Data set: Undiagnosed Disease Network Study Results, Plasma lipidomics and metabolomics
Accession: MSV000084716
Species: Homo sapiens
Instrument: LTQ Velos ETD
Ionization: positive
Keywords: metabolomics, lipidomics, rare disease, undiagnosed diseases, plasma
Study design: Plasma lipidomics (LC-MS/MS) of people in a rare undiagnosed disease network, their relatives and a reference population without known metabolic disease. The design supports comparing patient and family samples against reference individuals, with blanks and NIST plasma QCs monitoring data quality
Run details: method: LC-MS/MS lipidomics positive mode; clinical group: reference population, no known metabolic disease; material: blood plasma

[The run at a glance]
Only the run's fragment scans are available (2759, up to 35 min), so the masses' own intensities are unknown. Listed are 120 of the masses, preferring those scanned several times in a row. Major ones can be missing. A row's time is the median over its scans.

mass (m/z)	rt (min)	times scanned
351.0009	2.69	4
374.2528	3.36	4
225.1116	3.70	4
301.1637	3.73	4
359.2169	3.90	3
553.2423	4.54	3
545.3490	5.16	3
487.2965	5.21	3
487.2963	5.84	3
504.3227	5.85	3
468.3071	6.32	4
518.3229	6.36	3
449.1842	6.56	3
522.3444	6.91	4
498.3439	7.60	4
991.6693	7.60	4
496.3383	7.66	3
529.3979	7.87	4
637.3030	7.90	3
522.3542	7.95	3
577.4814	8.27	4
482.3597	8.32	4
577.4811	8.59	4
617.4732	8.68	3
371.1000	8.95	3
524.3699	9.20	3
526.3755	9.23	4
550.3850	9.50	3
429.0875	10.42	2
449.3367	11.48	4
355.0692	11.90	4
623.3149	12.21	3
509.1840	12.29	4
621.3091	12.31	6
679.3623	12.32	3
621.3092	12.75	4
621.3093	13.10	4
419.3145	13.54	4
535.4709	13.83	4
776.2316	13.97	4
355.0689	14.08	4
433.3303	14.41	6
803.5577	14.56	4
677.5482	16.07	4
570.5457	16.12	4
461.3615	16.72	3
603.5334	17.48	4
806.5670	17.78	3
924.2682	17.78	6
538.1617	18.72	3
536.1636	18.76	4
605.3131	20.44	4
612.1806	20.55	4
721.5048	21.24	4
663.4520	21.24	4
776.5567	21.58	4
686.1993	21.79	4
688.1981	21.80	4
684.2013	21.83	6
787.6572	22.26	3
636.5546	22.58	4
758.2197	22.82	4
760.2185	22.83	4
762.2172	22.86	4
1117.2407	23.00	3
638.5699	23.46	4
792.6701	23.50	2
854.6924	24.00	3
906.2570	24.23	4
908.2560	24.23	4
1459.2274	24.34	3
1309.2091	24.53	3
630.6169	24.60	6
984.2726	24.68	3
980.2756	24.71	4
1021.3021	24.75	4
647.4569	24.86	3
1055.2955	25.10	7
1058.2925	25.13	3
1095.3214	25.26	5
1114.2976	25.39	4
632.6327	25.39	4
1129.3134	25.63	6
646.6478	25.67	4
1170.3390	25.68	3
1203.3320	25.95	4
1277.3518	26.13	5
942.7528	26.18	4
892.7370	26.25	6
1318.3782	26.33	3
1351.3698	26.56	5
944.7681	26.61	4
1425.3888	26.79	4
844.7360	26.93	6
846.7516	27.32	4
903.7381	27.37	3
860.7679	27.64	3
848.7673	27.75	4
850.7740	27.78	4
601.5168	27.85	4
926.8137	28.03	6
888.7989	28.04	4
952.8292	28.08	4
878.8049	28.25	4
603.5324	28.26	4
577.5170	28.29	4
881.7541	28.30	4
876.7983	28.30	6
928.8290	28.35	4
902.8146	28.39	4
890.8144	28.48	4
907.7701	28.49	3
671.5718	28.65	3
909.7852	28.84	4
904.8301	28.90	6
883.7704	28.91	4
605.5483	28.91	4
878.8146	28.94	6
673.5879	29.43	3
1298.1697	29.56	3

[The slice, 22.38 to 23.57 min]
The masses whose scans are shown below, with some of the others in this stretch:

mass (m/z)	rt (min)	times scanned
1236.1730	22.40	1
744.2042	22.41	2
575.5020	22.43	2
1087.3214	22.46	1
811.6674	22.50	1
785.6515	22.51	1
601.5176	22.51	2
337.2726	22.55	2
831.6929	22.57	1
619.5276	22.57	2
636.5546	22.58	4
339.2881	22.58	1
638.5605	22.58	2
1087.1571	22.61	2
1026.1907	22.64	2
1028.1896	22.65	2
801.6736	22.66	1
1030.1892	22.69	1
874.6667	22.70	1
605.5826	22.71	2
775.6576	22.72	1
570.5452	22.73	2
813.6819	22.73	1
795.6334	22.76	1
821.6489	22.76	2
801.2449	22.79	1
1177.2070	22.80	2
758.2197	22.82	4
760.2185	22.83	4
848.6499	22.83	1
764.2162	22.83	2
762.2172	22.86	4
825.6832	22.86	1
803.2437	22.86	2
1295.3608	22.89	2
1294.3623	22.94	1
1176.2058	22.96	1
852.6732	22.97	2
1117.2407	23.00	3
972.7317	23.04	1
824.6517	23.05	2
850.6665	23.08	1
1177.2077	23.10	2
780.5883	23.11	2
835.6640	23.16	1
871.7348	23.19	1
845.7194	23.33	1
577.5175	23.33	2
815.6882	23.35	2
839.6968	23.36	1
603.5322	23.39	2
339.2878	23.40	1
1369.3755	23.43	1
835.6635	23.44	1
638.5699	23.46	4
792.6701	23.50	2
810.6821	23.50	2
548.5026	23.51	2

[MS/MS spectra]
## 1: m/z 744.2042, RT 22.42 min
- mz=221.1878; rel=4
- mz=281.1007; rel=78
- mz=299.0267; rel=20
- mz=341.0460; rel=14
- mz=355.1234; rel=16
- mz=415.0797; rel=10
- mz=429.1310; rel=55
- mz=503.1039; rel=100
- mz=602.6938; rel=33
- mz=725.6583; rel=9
Reads as siloxane background ion. This scan alone may not settle the call. Estimated probability 0.93.

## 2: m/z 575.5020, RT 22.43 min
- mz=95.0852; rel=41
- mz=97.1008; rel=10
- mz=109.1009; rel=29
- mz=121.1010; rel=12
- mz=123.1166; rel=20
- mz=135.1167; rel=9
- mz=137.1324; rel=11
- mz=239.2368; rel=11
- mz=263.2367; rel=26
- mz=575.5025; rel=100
The ion is C37H67O4+. Estimated probability 0.99. Class: Glycerolipids.
Fragment ions:
  95.0852 C7H11+
  97.1008 C7H13+
  109.1009 C8H13+
  121.1010 C9H13+
  123.1166 C9H15+
  135.1167 C10H15+
  137.1324 C10H17+
  239.2368 C16H31O+
  263.2367 C18H31O+
  575.5025 C37H67O4+ precursor

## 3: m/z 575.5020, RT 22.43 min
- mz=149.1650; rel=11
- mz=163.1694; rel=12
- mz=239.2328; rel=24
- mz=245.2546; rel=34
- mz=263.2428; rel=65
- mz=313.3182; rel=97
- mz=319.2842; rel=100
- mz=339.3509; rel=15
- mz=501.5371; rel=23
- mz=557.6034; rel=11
Ion formula probably C37H67O4+.

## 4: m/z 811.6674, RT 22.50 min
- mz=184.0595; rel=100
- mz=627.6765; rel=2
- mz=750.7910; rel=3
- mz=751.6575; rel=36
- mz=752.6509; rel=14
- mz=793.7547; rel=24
Ion formula probably C47H92N2O6P+. This scan alone may not settle the call.

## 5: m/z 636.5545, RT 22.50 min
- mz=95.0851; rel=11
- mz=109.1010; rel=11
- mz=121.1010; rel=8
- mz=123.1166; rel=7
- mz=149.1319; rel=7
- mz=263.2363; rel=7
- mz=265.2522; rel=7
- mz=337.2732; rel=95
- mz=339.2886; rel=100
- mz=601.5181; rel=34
The fragments point to diacylglycerol: DG 18:1_18:2, C39H70O5, [M+NH4]+. Double-bond positions are not determined.
Fragment ions:
  95.0851 C7H11+
  109.1010 C8H13+
  121.1010 C9H13+
  123.1166 C9H15+
  149.1319 C11H17+
  263.2363 C18H31O+
  265.2522 C18H33O+
  337.2732 C21H37O3+
  339.2886 C21H39O3+
  601.5181 C39H69O4+ (H2O + NH3 lost)

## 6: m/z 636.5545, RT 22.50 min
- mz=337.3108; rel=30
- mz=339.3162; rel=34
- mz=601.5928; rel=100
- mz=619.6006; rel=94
Reads as inorganic or metal-containing ion. Estimated probability 0.80.

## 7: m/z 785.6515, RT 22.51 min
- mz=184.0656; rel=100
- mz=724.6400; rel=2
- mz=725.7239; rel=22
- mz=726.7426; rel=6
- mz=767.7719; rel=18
Ion formula probably C45H90N2O6P+.

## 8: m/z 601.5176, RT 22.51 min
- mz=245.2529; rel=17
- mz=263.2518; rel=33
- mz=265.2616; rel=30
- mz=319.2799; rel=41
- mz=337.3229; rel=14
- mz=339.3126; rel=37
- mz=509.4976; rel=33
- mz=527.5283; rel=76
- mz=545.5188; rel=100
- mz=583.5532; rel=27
Comes out with scan 5, and the two masses fit one molecule, C39H70O5, as [M+NH4]+ there and [M+H-H2O]+ here. So this ion is probably C39H69O4+.

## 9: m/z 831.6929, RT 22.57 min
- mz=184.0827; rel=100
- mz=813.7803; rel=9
Ion formula probably C47H96N2O7P+. This scan alone may not settle the call.

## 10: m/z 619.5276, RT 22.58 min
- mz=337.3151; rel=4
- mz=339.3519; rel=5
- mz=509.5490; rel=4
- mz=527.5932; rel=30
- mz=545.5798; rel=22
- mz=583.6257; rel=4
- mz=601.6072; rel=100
Elutes with scan 5, and together they fit one molecule, C39H70O5, as [M+NH4]+ there and [M+H]+ here. Without that clue: Reads as inorganic or metal-containing ion. Estimated probability 0.65.

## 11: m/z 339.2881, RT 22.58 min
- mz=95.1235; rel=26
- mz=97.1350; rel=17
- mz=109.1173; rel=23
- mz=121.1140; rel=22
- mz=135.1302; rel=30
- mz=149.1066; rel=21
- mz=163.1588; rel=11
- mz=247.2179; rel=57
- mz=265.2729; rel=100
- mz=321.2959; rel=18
Ion formula probably C21H39O3+. This scan alone may not settle the call. Some main peaks are unassigned, so the spectrum may be mixed.

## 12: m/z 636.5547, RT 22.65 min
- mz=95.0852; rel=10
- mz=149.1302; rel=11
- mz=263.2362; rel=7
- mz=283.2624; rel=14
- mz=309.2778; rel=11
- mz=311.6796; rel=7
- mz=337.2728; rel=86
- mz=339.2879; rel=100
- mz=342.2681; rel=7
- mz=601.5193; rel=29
DG 18:1_18:2, C39H70O5, [M+NH4]+; diacylglycerol by its class-specific fragments. Double-bond positions are not determined.
Fragment ions:
  95.0852 C7H11+
  263.2362 C18H31O+
  283.2624 C18H35O2+
  309.2778 C20H37O2+
  337.2728 C21H37O3+
  339.2879 C21H39O3+
  601.5193 C39H69O4+ (H2O + NH3 lost)

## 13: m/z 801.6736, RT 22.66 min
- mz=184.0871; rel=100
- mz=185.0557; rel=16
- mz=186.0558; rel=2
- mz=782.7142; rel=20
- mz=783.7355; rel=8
A weak lead: SM 41:2;O2, C46H91N2O6P, [M+H]+. The selected precursor is its M+2 isotope peak. Estimated probability 0.63.

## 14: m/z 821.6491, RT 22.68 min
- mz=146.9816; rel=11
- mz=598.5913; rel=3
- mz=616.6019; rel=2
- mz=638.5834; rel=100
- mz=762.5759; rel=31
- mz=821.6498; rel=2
C46H91N2NaO6P+; most likely C46H91N2O6P as [M+Na]+. No structure assigned. Estimated probability 0.99. Class: Sphingolipids.
Fragment ions:
  146.9816 C2H5NaO4P+
  762.5759 C43H82NNaO6P+ (C3H9N lost)
  821.6498 C46H91N2NaO6P+ precursor

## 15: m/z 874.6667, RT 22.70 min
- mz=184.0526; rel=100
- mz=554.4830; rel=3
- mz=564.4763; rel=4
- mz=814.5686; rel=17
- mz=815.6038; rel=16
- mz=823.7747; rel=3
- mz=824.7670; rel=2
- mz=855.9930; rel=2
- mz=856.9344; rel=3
C52H93NO7P+; most likely C52H92NO7P as [M+H]+. No structure assigned. This scan alone may not settle the call. Estimated probability 0.75.

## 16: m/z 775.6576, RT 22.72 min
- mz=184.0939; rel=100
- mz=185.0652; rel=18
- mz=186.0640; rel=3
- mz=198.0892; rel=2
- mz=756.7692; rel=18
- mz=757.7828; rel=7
Ion formula probably C44H90N2O6P+. The selected precursor is its M+2 isotope peak.

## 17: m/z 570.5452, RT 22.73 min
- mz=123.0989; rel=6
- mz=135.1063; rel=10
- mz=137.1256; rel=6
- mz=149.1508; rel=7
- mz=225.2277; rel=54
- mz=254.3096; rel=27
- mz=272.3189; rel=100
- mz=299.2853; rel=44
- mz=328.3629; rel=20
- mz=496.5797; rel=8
Ion formula probably C35H72NO4+. This scan alone may not settle the call.

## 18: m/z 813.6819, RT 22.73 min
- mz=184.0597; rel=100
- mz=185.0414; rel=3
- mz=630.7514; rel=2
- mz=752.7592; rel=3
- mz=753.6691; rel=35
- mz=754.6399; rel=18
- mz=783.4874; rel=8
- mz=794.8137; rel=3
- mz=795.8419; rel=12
Ion formula probably C47H94N2O6P+. This scan alone may not settle the call.

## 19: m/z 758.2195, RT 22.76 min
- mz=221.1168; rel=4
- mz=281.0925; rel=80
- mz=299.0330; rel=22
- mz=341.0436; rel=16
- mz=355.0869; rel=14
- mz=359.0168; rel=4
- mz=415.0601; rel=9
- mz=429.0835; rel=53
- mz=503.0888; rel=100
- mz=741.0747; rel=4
Reads as siloxane background ion. This scan alone may not settle the call. Estimated probability 0.93.

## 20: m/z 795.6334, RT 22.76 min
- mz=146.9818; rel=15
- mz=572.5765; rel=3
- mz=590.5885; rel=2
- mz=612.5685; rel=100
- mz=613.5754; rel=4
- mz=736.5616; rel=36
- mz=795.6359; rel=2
C44H89N2NaO6P+; most likely C44H89N2O6P as [M+Na]+. No structure assigned. Estimated probability 0.78. Class: Sphingolipids.
Fragment ions:
  146.9818 C2H5NaO4P+
  736.5616 C41H80NNaO6P+ (C3H9N lost)
  795.6359 C44H89N2NaO6P+ precursor

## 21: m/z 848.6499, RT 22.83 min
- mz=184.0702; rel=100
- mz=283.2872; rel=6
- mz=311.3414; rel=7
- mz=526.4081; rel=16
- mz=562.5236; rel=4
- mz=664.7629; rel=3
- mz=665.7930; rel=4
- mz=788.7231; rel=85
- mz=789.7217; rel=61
Ion formula probably C50H91NO7P+. Some main peaks are unassigned, so the spectrum may be mixed.

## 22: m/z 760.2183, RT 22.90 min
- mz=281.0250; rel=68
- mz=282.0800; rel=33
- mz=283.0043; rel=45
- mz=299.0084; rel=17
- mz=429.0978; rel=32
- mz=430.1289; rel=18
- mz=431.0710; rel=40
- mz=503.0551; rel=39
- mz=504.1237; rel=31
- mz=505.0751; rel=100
Reads as siloxane background ion. This scan alone may not settle the call. Estimated probability 0.93.

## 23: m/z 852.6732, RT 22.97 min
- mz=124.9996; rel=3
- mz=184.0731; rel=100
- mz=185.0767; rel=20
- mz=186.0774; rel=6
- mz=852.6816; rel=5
Probably PC O-42:5, C50H92NO7P, as [M+H]+. The selected precursor is its M+2 isotope peak. Estimated probability 0.75.

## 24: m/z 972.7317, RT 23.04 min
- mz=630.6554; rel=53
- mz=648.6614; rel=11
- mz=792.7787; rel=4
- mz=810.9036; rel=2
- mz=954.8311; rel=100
Ion formula probably C54H102NO13+. This scan alone may not settle the call. Some main peaks are unassigned, so the spectrum may be mixed.

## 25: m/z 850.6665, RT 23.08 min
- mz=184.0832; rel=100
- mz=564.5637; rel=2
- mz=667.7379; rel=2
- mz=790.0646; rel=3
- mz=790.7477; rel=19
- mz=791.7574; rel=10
Ion formula probably C50H93NO7P+. This scan alone may not settle the call.

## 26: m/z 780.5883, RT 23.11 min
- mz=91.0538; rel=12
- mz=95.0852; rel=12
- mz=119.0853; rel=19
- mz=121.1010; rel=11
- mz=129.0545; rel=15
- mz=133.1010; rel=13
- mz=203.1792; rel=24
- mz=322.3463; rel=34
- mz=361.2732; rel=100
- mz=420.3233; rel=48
The ion is C45H83NO7P+. Estimated probability 1.00. Class: Glycerophospholipids.
Fragment ions:
  91.0538 C7H7+
  95.0852 C7H11+
  119.0853 C9H11+
  121.1010 C9H13+
  129.0545 C6H9O3+
  133.1010 C10H13+
  203.1792 C15H23+
  322.3463 C22H44N+
  361.2732 C23H37O3+
  420.3233 C22H47NO4P+

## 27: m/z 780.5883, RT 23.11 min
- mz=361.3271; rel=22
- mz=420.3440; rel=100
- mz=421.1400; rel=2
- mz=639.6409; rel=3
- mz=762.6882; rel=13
Ion formula probably C45H83NO7P+. This scan alone may not settle the call.

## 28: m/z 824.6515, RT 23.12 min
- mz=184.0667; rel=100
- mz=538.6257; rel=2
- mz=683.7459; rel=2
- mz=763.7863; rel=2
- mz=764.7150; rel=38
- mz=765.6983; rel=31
Ion formula probably C48H91NO7P+. This scan alone may not settle the call. Some main peaks are unassigned, so the spectrum may be mixed.

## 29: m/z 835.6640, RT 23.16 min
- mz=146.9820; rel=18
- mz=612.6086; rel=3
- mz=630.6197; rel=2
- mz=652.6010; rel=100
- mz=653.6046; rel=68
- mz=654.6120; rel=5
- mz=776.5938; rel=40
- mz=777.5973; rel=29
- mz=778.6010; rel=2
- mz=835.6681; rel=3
[M+Na]+ of SM 42:2;O2, C47H93N2O6P. Estimated probability 1.00.
Fragment ions:
  146.9820 C2H5NaO4P+
  776.5938 C44H84NNaO6P+ (C3H9N lost)
  835.6681 C47H93N2NaO6P+ precursor

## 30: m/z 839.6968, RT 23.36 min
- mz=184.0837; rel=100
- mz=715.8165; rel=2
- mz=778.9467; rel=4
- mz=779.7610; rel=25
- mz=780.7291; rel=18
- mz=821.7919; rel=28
C49H96N2O6P+; most likely C49H95N2O6P as [M+H]+. No structure assigned. Estimated probability 0.86. Class: Sphingolipids. This scan alone may not settle the call.
Fragment ions:
  184.0837 C8H12N2O3+•

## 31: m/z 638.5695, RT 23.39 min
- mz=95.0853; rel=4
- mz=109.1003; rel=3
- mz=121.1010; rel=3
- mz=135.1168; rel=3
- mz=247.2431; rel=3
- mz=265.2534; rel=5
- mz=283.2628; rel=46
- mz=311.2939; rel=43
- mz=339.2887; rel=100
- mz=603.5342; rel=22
[M+NH4]+ of DG 18:1_18:1, C39H72O5 (rule-based lipid annotation).
Fragment ions:
  283.2628 C18H35O2+
  311.2939 C20H39O2+
  339.2887 C21H39O3+
  603.5342 C39H71O4+ (H2O + NH3 lost)

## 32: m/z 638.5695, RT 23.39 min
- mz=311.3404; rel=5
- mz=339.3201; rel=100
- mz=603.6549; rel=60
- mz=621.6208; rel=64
Ion formula probably C39H76NO5+. This scan alone may not settle the call. Some main peaks are unassigned, so the spectrum may be mixed.

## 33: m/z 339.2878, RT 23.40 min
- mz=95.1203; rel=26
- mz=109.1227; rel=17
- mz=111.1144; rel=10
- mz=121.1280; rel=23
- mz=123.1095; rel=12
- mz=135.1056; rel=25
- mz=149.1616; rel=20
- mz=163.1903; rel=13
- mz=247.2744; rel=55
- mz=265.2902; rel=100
Ion formula probably C21H39O3+. This scan alone may not settle the call. Some main peaks are unassigned, so the spectrum may be mixed.

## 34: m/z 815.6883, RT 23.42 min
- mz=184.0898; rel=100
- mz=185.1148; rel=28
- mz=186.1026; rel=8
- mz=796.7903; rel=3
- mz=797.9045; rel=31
Ion formula probably C47H94N2O6P+. The selected precursor is its M+2 isotope peak.

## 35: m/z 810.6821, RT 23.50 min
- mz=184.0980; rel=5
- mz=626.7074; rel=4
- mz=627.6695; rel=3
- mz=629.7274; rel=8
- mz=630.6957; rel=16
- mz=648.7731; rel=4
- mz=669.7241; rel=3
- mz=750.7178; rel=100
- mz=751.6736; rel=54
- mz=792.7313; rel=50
Ion formula probably C48H92NO8+. This scan alone may not settle the call. Some main peaks are unassigned, so the spectrum may be mixed.

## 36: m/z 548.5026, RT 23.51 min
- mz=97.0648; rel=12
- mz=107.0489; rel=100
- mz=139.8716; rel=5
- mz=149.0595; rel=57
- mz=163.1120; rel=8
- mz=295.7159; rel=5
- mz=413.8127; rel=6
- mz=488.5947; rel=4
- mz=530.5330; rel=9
[M+NH4]+ of C35H62O3; probably Irganox 1076, CCCCCCCCCCCCCCCCCCOC(=O)CCc1cc(C(C)(C)C)c(O)c(C(C)(C)C)c1 or a near isomer. Estimated probability 0.77. Class: Fatty Acyls.
Fragment ions:
  97.0648 C6H9O+
  107.0489 C7H7O+
  149.0595 C9H9O2+
  163.1120 C11H15O+
Ranked candidates for C35H62O3 [M+NH4]+:
  Irganox 1076, CCCCCCCCCCCCCCCCCCOC(=O)CCc1cc(C(C)(C)C)c(O)c(C(C)(C)C)c1 (0.39)
  docosyl 3-(3-tert-butyl-4-hydroxyphenyl)propanoate, CCCCCCCCCCCCCCCCCCCCCCOC(=O)CCc1ccc(O)c(C(C)(C)C)c1 (0.13)
  hexacosyl 3-(4-hydroxyphenyl)propanoate, CCCCCCCCCCCCCCCCCCCCCCCCCCOC(=O)CCc1ccc(O)cc1 (0.07)
  CCCCCCCCCCCCCCC(CCC)OC(=O)CCc1cc(C(C)(C)C)c(O)c(C(C)(C)C)c1 (0.04)
  CCCCCCCCCCCC(CCCCCC)OC(=O)CCc1cc(C(C)(C)C)c(O)c(C(C)(C)C)c1 (0.04)
  none of these (0.33)

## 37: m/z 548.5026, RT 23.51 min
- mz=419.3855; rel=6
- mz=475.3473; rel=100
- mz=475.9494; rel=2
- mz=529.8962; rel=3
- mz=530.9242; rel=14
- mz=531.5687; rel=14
The ion is C35H66NO3+. This scan alone may not settle the call. Some main peaks are unassigned, so the spectrum may be mixed.

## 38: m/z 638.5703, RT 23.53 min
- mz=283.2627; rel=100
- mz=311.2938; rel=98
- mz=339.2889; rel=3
C39H76NO5+; most likely C39H72O5 as [M+NH4]+. No structure assigned. Estimated probability 0.99. Class: Glycerolipids.
Fragment ions:
  283.2627 C18H35O2+
  311.2938 C20H39O2+

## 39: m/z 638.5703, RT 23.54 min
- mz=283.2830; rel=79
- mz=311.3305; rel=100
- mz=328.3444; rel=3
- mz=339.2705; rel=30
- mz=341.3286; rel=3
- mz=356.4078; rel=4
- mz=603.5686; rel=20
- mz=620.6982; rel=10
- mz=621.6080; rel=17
C39H76NO5+; most likely C39H72O5 as [M+NH4]+. No structure assigned.

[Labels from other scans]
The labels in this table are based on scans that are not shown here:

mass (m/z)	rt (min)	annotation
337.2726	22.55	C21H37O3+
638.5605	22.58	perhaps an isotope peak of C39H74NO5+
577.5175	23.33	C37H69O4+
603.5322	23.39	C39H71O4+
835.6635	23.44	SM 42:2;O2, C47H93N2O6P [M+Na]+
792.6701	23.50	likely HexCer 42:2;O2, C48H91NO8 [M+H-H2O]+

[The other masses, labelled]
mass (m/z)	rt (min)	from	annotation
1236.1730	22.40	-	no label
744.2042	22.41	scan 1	probably a siloxane background ion
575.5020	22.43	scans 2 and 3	C37H67O4+
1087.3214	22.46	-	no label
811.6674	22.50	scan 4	tentatively C47H92N2O6P+
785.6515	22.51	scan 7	tentatively C45H90N2O6P+
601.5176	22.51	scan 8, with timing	probably [M+H-H2O]+ of the molecule that gives 636.5546 (DG 18:1_18:2)
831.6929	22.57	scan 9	tentatively C47H96N2O7P+
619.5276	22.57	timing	probably [M+H]+ of the molecule that gives 636.5546 (DG 18:1_18:2)
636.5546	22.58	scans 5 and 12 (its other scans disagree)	DG 18:1_18:2, C39H70O5 [M+NH4]+
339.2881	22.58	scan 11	tentatively C21H39O3+ (the spectrum may be mixed)
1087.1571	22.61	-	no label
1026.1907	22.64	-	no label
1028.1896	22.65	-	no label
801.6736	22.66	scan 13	perhaps an isotope peak of C46H92N2O6P+
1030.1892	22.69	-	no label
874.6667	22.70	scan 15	probably C52H92NO7P [M+H]+
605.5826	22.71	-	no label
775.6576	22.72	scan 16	perhaps an isotope peak of C44H90N2O6P+
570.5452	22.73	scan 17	tentatively C35H72NO4+
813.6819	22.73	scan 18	tentatively C47H94N2O6P+
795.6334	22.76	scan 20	probably C44H89N2O6P [M+Na]+
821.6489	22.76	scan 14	probably C46H91N2O6P [M+Na]+
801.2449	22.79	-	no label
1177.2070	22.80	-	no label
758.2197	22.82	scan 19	probably a siloxane background ion
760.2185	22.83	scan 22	probably a siloxane background ion
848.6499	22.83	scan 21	tentatively C50H91NO7P+ (the spectrum may be mixed)
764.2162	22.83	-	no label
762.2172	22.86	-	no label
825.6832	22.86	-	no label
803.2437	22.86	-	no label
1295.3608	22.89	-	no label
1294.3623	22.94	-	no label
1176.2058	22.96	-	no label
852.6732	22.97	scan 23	perhaps an isotope peak of C50H93NO7P+
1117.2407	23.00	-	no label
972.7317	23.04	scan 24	tentatively C54H102NO13+ (the spectrum may be mixed)
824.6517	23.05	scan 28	tentatively C48H91NO7P+ (the spectrum may be mixed)
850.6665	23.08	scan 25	tentatively C50H93NO7P+
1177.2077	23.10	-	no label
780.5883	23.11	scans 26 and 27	C45H83NO7P+
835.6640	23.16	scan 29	SM 42:2;O2, C47H93N2O6P [M+Na]+
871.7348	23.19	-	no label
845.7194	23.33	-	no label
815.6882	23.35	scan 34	perhaps an isotope peak of C47H94N2O6P+
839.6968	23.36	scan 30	probably C49H95N2O6P [M+H]+
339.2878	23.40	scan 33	tentatively C21H39O3+ (the spectrum may be mixed)
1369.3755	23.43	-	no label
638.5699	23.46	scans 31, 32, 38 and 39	DG 18:1_18:1, C39H72O5 [M+NH4]+
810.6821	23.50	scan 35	tentatively C48H92NO8+ (the spectrum may be mixed)
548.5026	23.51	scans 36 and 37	likely Irganox 1076 or an isomer, C35H62O3 [M+NH4]+, usually a lab contaminant

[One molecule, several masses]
- At 22.58 min, 3 masses probably come from one molecule, DG 18:1_18:2 (C39H70O5): 636.5546 [M+NH4]+, 619.5276 [M+H]+ and 601.5176 [M+H-H2O]+.